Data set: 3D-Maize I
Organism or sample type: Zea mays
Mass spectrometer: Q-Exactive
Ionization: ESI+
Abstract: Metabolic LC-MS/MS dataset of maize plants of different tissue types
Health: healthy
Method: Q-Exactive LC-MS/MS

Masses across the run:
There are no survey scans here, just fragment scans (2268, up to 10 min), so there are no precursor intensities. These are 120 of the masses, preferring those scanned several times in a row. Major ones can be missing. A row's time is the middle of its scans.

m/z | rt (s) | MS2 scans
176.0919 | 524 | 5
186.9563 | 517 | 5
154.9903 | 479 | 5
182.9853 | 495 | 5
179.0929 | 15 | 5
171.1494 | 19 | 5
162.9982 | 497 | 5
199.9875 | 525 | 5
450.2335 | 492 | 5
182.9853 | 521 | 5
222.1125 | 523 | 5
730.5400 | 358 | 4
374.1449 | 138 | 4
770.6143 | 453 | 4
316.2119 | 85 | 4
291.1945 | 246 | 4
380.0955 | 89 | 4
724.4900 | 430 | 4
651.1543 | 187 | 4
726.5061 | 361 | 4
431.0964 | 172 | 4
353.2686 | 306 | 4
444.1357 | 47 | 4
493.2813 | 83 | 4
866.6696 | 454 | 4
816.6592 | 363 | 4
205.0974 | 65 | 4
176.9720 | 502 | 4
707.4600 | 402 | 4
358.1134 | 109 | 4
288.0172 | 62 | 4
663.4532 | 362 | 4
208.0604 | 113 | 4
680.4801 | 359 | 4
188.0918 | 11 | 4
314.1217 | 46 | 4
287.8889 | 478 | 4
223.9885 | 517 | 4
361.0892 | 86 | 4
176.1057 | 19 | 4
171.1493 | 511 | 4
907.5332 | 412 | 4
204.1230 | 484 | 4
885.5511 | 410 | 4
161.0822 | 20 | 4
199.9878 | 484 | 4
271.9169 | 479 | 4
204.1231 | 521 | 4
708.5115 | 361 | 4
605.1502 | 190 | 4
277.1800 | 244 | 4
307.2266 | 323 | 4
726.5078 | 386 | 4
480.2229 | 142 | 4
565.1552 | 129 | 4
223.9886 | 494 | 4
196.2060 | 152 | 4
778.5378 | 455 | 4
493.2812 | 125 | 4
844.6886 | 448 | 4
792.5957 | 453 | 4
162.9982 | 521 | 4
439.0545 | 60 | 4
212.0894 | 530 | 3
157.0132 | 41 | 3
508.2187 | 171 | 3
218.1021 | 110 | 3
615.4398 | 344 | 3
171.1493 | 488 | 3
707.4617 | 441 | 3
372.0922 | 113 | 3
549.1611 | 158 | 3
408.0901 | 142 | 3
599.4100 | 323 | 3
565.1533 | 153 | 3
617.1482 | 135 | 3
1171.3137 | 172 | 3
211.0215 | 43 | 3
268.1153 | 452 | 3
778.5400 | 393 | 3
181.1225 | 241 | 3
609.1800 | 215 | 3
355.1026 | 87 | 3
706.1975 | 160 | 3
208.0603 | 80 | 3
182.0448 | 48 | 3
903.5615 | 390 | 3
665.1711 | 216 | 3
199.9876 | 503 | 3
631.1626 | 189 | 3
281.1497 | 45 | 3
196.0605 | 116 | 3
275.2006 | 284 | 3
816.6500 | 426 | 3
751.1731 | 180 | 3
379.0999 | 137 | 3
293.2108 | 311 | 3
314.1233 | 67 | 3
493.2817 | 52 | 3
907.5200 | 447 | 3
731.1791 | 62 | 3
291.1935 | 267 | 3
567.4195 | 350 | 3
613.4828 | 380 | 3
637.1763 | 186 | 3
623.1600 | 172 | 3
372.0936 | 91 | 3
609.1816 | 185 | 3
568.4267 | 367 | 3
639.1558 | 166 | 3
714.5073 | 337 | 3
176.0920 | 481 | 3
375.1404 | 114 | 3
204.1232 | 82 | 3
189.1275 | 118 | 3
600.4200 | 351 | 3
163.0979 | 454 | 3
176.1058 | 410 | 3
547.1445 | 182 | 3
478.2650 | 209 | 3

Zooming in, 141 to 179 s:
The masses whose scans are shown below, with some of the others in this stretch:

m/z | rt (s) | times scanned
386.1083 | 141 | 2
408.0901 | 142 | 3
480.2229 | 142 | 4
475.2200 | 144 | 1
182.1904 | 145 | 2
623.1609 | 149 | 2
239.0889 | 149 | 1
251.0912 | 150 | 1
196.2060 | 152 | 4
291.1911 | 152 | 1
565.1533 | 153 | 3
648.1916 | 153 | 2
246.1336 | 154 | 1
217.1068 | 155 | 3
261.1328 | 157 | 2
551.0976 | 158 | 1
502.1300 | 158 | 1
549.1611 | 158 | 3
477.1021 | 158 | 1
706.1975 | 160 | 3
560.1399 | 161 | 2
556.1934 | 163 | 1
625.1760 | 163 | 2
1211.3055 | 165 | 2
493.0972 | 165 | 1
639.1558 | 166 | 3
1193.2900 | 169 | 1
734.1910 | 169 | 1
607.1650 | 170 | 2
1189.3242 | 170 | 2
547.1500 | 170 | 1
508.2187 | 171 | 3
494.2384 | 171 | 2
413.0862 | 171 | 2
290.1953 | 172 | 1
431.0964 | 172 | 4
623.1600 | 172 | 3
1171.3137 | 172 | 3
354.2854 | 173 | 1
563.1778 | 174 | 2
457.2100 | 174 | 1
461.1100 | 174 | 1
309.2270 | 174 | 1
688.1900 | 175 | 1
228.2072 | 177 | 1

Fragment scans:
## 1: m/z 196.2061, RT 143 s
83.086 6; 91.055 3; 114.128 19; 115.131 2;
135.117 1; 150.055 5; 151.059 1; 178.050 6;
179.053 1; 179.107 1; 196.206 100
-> Likely N,N-Dicyclohexylmethylamine, CN(C1CCCCC1)C1CCCCC1 (C13H25N, [M+H]+).
Possible structures for C13H25N [M+H]+ (probability): N,N-Dicyclohexylmethylamine, CN(C1CCCCC1)C1CCCCC1 0.78; N-hept-6-enylcyclohexanamine, C=CCCCCCNC1CCCCC1 0.16; something else 0.06
Assigned peaks: 83.086 = C6H11+; 114.128 = C7H16N+; 196.206 = precursor

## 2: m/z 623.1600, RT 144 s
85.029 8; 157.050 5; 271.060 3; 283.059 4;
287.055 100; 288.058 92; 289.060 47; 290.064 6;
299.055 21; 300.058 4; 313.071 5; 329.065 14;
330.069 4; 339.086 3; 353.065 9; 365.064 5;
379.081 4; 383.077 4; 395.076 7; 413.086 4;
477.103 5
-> Likely formula C28H30O16 ([M+H]+, ion C28H31O16+). Class: Flavonoids.
Assigned peaks: 85.029 = C4H5O2+; 157.050 = C7H9O4+; 287.055 = C15H11O6+; 299.055 = C16H11O6+; 313.071 = C17H13O6+; 329.065 = C17H13O7+; 353.065 = C19H13O7+; 379.081 = C21H15O7+; 383.077 = C20H15O8+; 395.076 = C21H15O8+; 477.103 = C22H21O12+

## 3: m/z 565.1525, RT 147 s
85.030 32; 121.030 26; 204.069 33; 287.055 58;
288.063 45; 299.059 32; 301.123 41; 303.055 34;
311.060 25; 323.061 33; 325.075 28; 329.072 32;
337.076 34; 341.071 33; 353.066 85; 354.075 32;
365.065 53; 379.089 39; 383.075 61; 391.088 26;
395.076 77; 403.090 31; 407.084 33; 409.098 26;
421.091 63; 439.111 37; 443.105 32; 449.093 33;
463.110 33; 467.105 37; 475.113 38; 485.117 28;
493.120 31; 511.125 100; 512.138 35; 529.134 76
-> Likely formula C26H28O14 ([M+H]+, ion C26H29O14+). This scan alone may not settle the call.
Possible structures for C26H28O14 [M+H]+ (probability): CC1OC(c2c(O)c(C3OCC(O)C(O)C3O)c3oc(-c4ccc(O)c(O)c4)cc(=O)c3c2O)C(O)C(O)C1O 0.10; CC1OC(c2c(O)c(C3OCC(O)C(O)C3O)c(O)c3c(=O)cc(-c4ccc(O)c(O)c4)oc23)C(O)C(O)C1O 0.04; something else 0.86
Assigned peaks: 287.055 = C15H11O6+; 288.063 = C15H12O6+•; 301.123 = C21H17O2+; 323.061 = C11H15O11+; 329.072 = C10H17O12+; 337.076 = C12H17O11+; 341.071 = C11H17O12+; 353.066 = C19H13O7+; 354.075 = C19H14O7+•; 379.089 = C14H19O12+; 391.088 = C15H19O12+; 403.090 = C16H19O12+; 407.084 = C15H19O13+; 409.098 = C15H21O13+; 421.091 = C23H17O8+; 439.111 = C16H23O14+; 449.093 = C17H21O14+; 463.110 = C18H23O14+; 511.125 = C26H23O11+; 529.134 = C26H25O12+

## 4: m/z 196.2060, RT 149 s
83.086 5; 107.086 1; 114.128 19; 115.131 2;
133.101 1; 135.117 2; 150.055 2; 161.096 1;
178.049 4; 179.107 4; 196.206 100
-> [M+H]+ of C13H25N; best candidate, uncertain: N,N-Dicyclohexylmethylamine, CN(C1CCCCC1)C1CCCCC1.
Possible structures for C13H25N [M+H]+ (probability): N,N-Dicyclohexylmethylamine, CN(C1CCCCC1)C1CCCCC1 0.65; N-hept-6-enylcyclohexanamine, C=CCCCCCNC1CCCCC1 0.11; something else 0.24
Assigned peaks: 83.086 = C6H11+; 107.086 = C8H11+; 114.128 = C7H16N+; 196.206 = precursor

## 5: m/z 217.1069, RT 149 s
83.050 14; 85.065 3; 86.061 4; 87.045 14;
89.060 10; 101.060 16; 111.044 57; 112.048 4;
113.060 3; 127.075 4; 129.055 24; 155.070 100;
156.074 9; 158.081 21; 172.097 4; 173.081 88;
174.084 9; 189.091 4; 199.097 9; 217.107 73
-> Tentatively Lactone G (AA-DEG), O=C1CCCCC(=O)OCCOCCO1 or a related isomer (C10H16O5, [M+H]+).
Possible structures for C10H16O5 [M+H]+ (probability): Lactone G (AA-DEG), O=C1CCCCC(=O)OCCOCCO1 0.31; something else 0.69
Assigned peaks: 83.050 = C5H7O+; 87.045 = C4H7O2+; 89.060 = C4H9O2+; 101.060 = C5H9O2+; 111.044 = C6H7O2+; 127.075 = C7H11O2+; 129.055 = C6H9O3+; 155.070 = C8H11O3+; 173.081 = C8H13O4+; 199.097 = C10H15O4+; 217.107 = precursor

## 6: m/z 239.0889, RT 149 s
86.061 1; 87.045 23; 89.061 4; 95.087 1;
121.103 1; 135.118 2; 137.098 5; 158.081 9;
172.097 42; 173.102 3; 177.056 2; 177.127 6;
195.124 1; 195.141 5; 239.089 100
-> Best ion formula, uncertain: C10H16NaO5+. Another ion of the same compound would help confirm this.

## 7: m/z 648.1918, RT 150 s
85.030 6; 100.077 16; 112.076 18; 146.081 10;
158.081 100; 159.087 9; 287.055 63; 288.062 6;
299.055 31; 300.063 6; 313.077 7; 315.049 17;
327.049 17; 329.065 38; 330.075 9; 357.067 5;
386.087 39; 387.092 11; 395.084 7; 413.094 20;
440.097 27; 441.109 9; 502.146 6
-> Formula candidates: C30H34NO15+, score 0.71. Under C30H34NO15+: assigned ions: 440.097 C22H18NO9+, 413.094 C14H21O14+, 395.084 C14H19O13+, 386.087 C19H16NO8+, 357.067 C11H17O13+, 329.065 C17H13O7+, 327.049 C17H11O7+, 315.049 C16H11O7+, 313.077 C10H17O11+, 299.055 C16H11O6+, 287.055 C15H11O6+, 158.081 C7H12NO3+.

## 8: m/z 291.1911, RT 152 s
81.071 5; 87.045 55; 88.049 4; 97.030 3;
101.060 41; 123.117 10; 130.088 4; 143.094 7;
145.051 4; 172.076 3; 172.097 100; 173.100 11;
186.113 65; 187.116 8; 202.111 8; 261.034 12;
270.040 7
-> Formula candidates: C13H27N2O5+, score 0.55. The first would be C13H26N2O5 as [M+H]+. Under C13H27N2O5+: fragments: 186.113 C9H16NO3+, 172.097 C8H14NO3+, 123.117 C9H15+, 101.060 C5H9O2+, 87.045 C4H7O2+, 81.071 C6H9+.

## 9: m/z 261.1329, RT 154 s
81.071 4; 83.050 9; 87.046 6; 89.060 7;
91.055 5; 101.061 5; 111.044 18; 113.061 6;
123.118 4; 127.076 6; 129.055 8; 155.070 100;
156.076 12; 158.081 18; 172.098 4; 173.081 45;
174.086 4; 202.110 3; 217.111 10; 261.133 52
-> [M+H]+ of C12H20O6; best candidate, uncertain: 1,4,7,10-tetraoxacyclohexadecane-11,16-dione, O=C1CCCCC(=O)OCCOCCOCCO1.
Possible structures for C12H20O6 [M+H]+ (probability): 1,4,7,10-tetraoxacyclohexadecane-11,16-dione, O=C1CCCCC(=O)OCCOCCOCCO1 0.53; something else 0.47
Assigned peaks: 83.050 = C5H7O+; 89.060 = C4H9O2+; 91.055 = C7H7+; 111.044 = C6H7O2+; 127.076 = C7H11O2+; 129.055 = C6H9O3+; 155.070 = C8H11O3+; 173.081 = C8H13O4+; 261.133 = precursor

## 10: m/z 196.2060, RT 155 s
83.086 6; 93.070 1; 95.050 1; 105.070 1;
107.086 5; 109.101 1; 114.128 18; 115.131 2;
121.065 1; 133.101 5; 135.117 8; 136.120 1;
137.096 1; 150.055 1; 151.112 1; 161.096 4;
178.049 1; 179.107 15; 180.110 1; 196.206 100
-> [M+H]+ of C13H25N; best candidate, uncertain: N,N-Dicyclohexylmethylamine, CN(C1CCCCC1)C1CCCCC1.

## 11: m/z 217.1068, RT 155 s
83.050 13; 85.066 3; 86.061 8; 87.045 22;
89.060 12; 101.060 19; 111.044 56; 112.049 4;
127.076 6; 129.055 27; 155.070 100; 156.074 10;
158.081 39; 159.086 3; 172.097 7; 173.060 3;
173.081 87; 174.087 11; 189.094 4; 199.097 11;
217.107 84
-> Tentatively Lactone G (AA-DEG), O=C1CCCCC(=O)OCCOCCO1 or a related isomer (C10H16O5, [M+H]+).
Possible structures for C10H16O5 [M+H]+ (probability): Lactone G (AA-DEG), O=C1CCCCC(=O)OCCOCCO1 0.31; something else 0.69
Assigned peaks: 83.050 = C5H7O+; 87.045 = C4H7O2+; 89.060 = C4H9O2+; 101.060 = C5H9O2+; 111.044 = C6H7O2+; 127.076 = C7H11O2+; 129.055 = C6H9O3+; 155.070 = C8H11O3+; 173.081 = C8H13O4+; 199.097 = C10H15O4+; 217.107 = precursor

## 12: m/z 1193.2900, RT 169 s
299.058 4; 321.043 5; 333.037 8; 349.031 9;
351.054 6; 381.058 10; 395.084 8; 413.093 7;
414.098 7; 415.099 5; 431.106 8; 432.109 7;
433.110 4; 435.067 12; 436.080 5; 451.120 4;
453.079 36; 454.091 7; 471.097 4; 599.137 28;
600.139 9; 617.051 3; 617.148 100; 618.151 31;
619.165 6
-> Best ion formula, uncertain: C54H58NaO29+. Another ion of the same compound would help confirm this. Much of the strong signal is not assigned to this ion.

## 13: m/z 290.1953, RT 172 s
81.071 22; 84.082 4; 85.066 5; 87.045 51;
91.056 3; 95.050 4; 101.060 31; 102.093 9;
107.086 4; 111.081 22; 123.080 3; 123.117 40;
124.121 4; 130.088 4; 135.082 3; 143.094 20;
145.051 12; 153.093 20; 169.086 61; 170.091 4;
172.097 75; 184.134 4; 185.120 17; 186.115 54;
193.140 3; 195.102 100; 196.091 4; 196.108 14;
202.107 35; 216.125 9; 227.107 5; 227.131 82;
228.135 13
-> Best ion formula, uncertain: C14H28NO5+. This scan alone may not settle the call.
Assigned peaks: 85.066 = C5H9O+; 87.045 = C4H7O2+; 101.060 = C5H9O2+; 111.081 = C7H11O+; 123.117 = C9H15+; 172.097 = C8H14NO3+; 184.134 = C10H18NO2+; 185.120 = C13H15N+•; 195.102 = C11H15O3+; 202.107 = C9H16NO4+; 216.125 = C10H18NO4+

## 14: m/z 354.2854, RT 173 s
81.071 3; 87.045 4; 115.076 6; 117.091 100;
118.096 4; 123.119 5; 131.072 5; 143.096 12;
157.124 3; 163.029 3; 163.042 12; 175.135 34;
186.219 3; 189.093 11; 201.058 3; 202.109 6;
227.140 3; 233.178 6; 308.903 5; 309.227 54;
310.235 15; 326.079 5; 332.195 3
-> The ion is C17H40NO6+. This scan alone may not settle the call.
Assigned peaks: 115.076 = C6H11O2+; 117.091 = C6H13O2+; 131.072 = C6H11O3+; 175.135 = C12H17N+•; 309.227 = C15H33O6+

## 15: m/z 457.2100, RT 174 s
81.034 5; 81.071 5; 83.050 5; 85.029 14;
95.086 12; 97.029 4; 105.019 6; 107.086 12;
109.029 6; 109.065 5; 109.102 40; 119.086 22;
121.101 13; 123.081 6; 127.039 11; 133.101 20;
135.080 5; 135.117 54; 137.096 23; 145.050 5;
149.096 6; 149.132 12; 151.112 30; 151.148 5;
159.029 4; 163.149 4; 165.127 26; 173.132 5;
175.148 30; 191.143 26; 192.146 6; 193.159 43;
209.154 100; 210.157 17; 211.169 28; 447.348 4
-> Small ions: 173.132 C13H17+, 149.132 C11H17+, 149.096 C10H13O+, 135.117 C10H15+, 133.101 C10H13+, 123.081 C8H11O+, 121.101 C9H13+, 119.086 C9H11+, 109.102 C8H13+, 109.065 C7H9O+, 109.029 C6H5O2+, 107.086 C8H11+, 105.019 C3H5O4+, 95.086 C7H11+, 85.029 C4H5O2+, 81.071 C6H9+, 81.034 C5H5O+.

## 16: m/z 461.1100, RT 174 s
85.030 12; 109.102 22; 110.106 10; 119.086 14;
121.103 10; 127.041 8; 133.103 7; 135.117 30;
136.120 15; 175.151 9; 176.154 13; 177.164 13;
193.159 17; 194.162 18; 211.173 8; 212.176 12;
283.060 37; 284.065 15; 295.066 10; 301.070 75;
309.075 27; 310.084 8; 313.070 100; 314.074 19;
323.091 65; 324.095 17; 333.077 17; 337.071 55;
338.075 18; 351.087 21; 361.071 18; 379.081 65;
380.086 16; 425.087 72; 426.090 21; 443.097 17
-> Formula candidates: C19H21F3N2O6P+, score 0.20; C20H21ClF3N2O5+, score 0.18. Small ions: 135.117 C10H15+, 119.086 C9H11+, 109.102 C8H13+.

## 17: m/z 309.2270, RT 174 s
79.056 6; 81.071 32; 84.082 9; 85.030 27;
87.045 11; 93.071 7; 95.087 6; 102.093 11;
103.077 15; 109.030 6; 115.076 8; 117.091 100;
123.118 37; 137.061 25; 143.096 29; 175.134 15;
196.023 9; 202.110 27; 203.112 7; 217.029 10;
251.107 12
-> Best ion formula, uncertain: C15H33O6+.

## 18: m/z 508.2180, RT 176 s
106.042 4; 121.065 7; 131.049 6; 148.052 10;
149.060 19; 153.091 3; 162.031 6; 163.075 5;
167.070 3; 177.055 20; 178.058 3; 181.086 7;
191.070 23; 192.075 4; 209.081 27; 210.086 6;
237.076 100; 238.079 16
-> Likely formula C25H30O10 ([M+NH4]+, ion C25H34NO10+).
Assigned peaks: 121.065 = C8H9O+; 131.049 = C9H7O+; 148.052 = C9H8O2+•; 149.060 = C9H9O2+; 163.075 = C10H11O2+; 177.055 = C10H9O3+; 181.086 = C10H13O3+; 191.070 = C11H11O3+; 209.081 = C11H13O4+; 237.076 = C12H13O5+

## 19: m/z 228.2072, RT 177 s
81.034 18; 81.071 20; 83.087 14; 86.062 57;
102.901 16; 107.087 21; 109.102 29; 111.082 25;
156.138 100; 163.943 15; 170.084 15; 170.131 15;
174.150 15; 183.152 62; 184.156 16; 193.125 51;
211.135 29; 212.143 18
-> Best ion formula, uncertain: C12H26N3O+. This scan alone may not settle the call.

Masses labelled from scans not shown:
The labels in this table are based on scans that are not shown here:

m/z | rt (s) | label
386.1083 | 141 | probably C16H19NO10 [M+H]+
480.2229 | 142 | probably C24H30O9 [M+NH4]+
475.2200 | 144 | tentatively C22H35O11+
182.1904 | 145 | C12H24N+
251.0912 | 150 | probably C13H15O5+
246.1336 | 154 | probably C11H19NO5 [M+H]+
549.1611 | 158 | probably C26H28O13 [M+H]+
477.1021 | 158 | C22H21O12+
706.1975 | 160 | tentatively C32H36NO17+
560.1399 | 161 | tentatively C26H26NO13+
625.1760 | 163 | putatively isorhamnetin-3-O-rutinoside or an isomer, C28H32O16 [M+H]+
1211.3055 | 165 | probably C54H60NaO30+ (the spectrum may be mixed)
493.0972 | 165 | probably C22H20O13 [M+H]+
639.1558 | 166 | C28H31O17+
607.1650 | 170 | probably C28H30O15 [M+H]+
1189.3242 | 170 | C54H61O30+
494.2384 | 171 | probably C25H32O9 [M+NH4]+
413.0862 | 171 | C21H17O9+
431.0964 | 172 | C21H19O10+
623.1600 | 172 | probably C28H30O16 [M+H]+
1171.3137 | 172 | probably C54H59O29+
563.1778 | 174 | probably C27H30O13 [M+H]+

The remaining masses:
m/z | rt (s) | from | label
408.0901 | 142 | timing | probably [M+Na]+ of the molecule that gives 386.1083 (C16H19NO10)
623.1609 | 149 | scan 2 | probably C28H30O16 [M+H]+
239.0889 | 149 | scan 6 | tentatively C10H16NaO5+
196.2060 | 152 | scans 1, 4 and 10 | likely N,N-Dicyclohexylmethylamine, C13H25N [M+H]+, usually a lab contaminant
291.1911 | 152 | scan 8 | no label
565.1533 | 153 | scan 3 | probably C26H28O14 [M+H]+
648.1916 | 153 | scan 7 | no label
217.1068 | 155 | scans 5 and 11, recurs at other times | tentatively Lactone G (AA-DEG) or an isomer, C10H16O5 [M+H]+, usually a lab contaminant (perhaps background, or a peak's tail)
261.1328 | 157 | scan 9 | tentatively 1,4,7,10-tetraoxacyclohexadecane-11,16-dione, C12H20O6 [M+H]+, usually a lab contaminant
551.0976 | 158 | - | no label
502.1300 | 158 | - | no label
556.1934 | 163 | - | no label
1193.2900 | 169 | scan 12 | tentatively C54H58NaO29+ (the spectrum may be mixed)
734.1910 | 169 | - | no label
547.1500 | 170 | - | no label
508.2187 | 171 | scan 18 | probably C25H30O10 [M+NH4]+
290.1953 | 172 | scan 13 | tentatively C14H28NO5+
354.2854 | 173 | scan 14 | probably C17H40NO6+
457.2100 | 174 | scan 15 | no label
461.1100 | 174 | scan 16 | no label
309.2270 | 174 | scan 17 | tentatively C15H33O6+
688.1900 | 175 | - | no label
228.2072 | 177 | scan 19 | tentatively C12H26N3O+

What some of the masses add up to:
- At 141 s, 2 masses probably come from one molecule, C16H19NO10: 386.1083 [M+H]+ and 408.0901 [M+Na]+.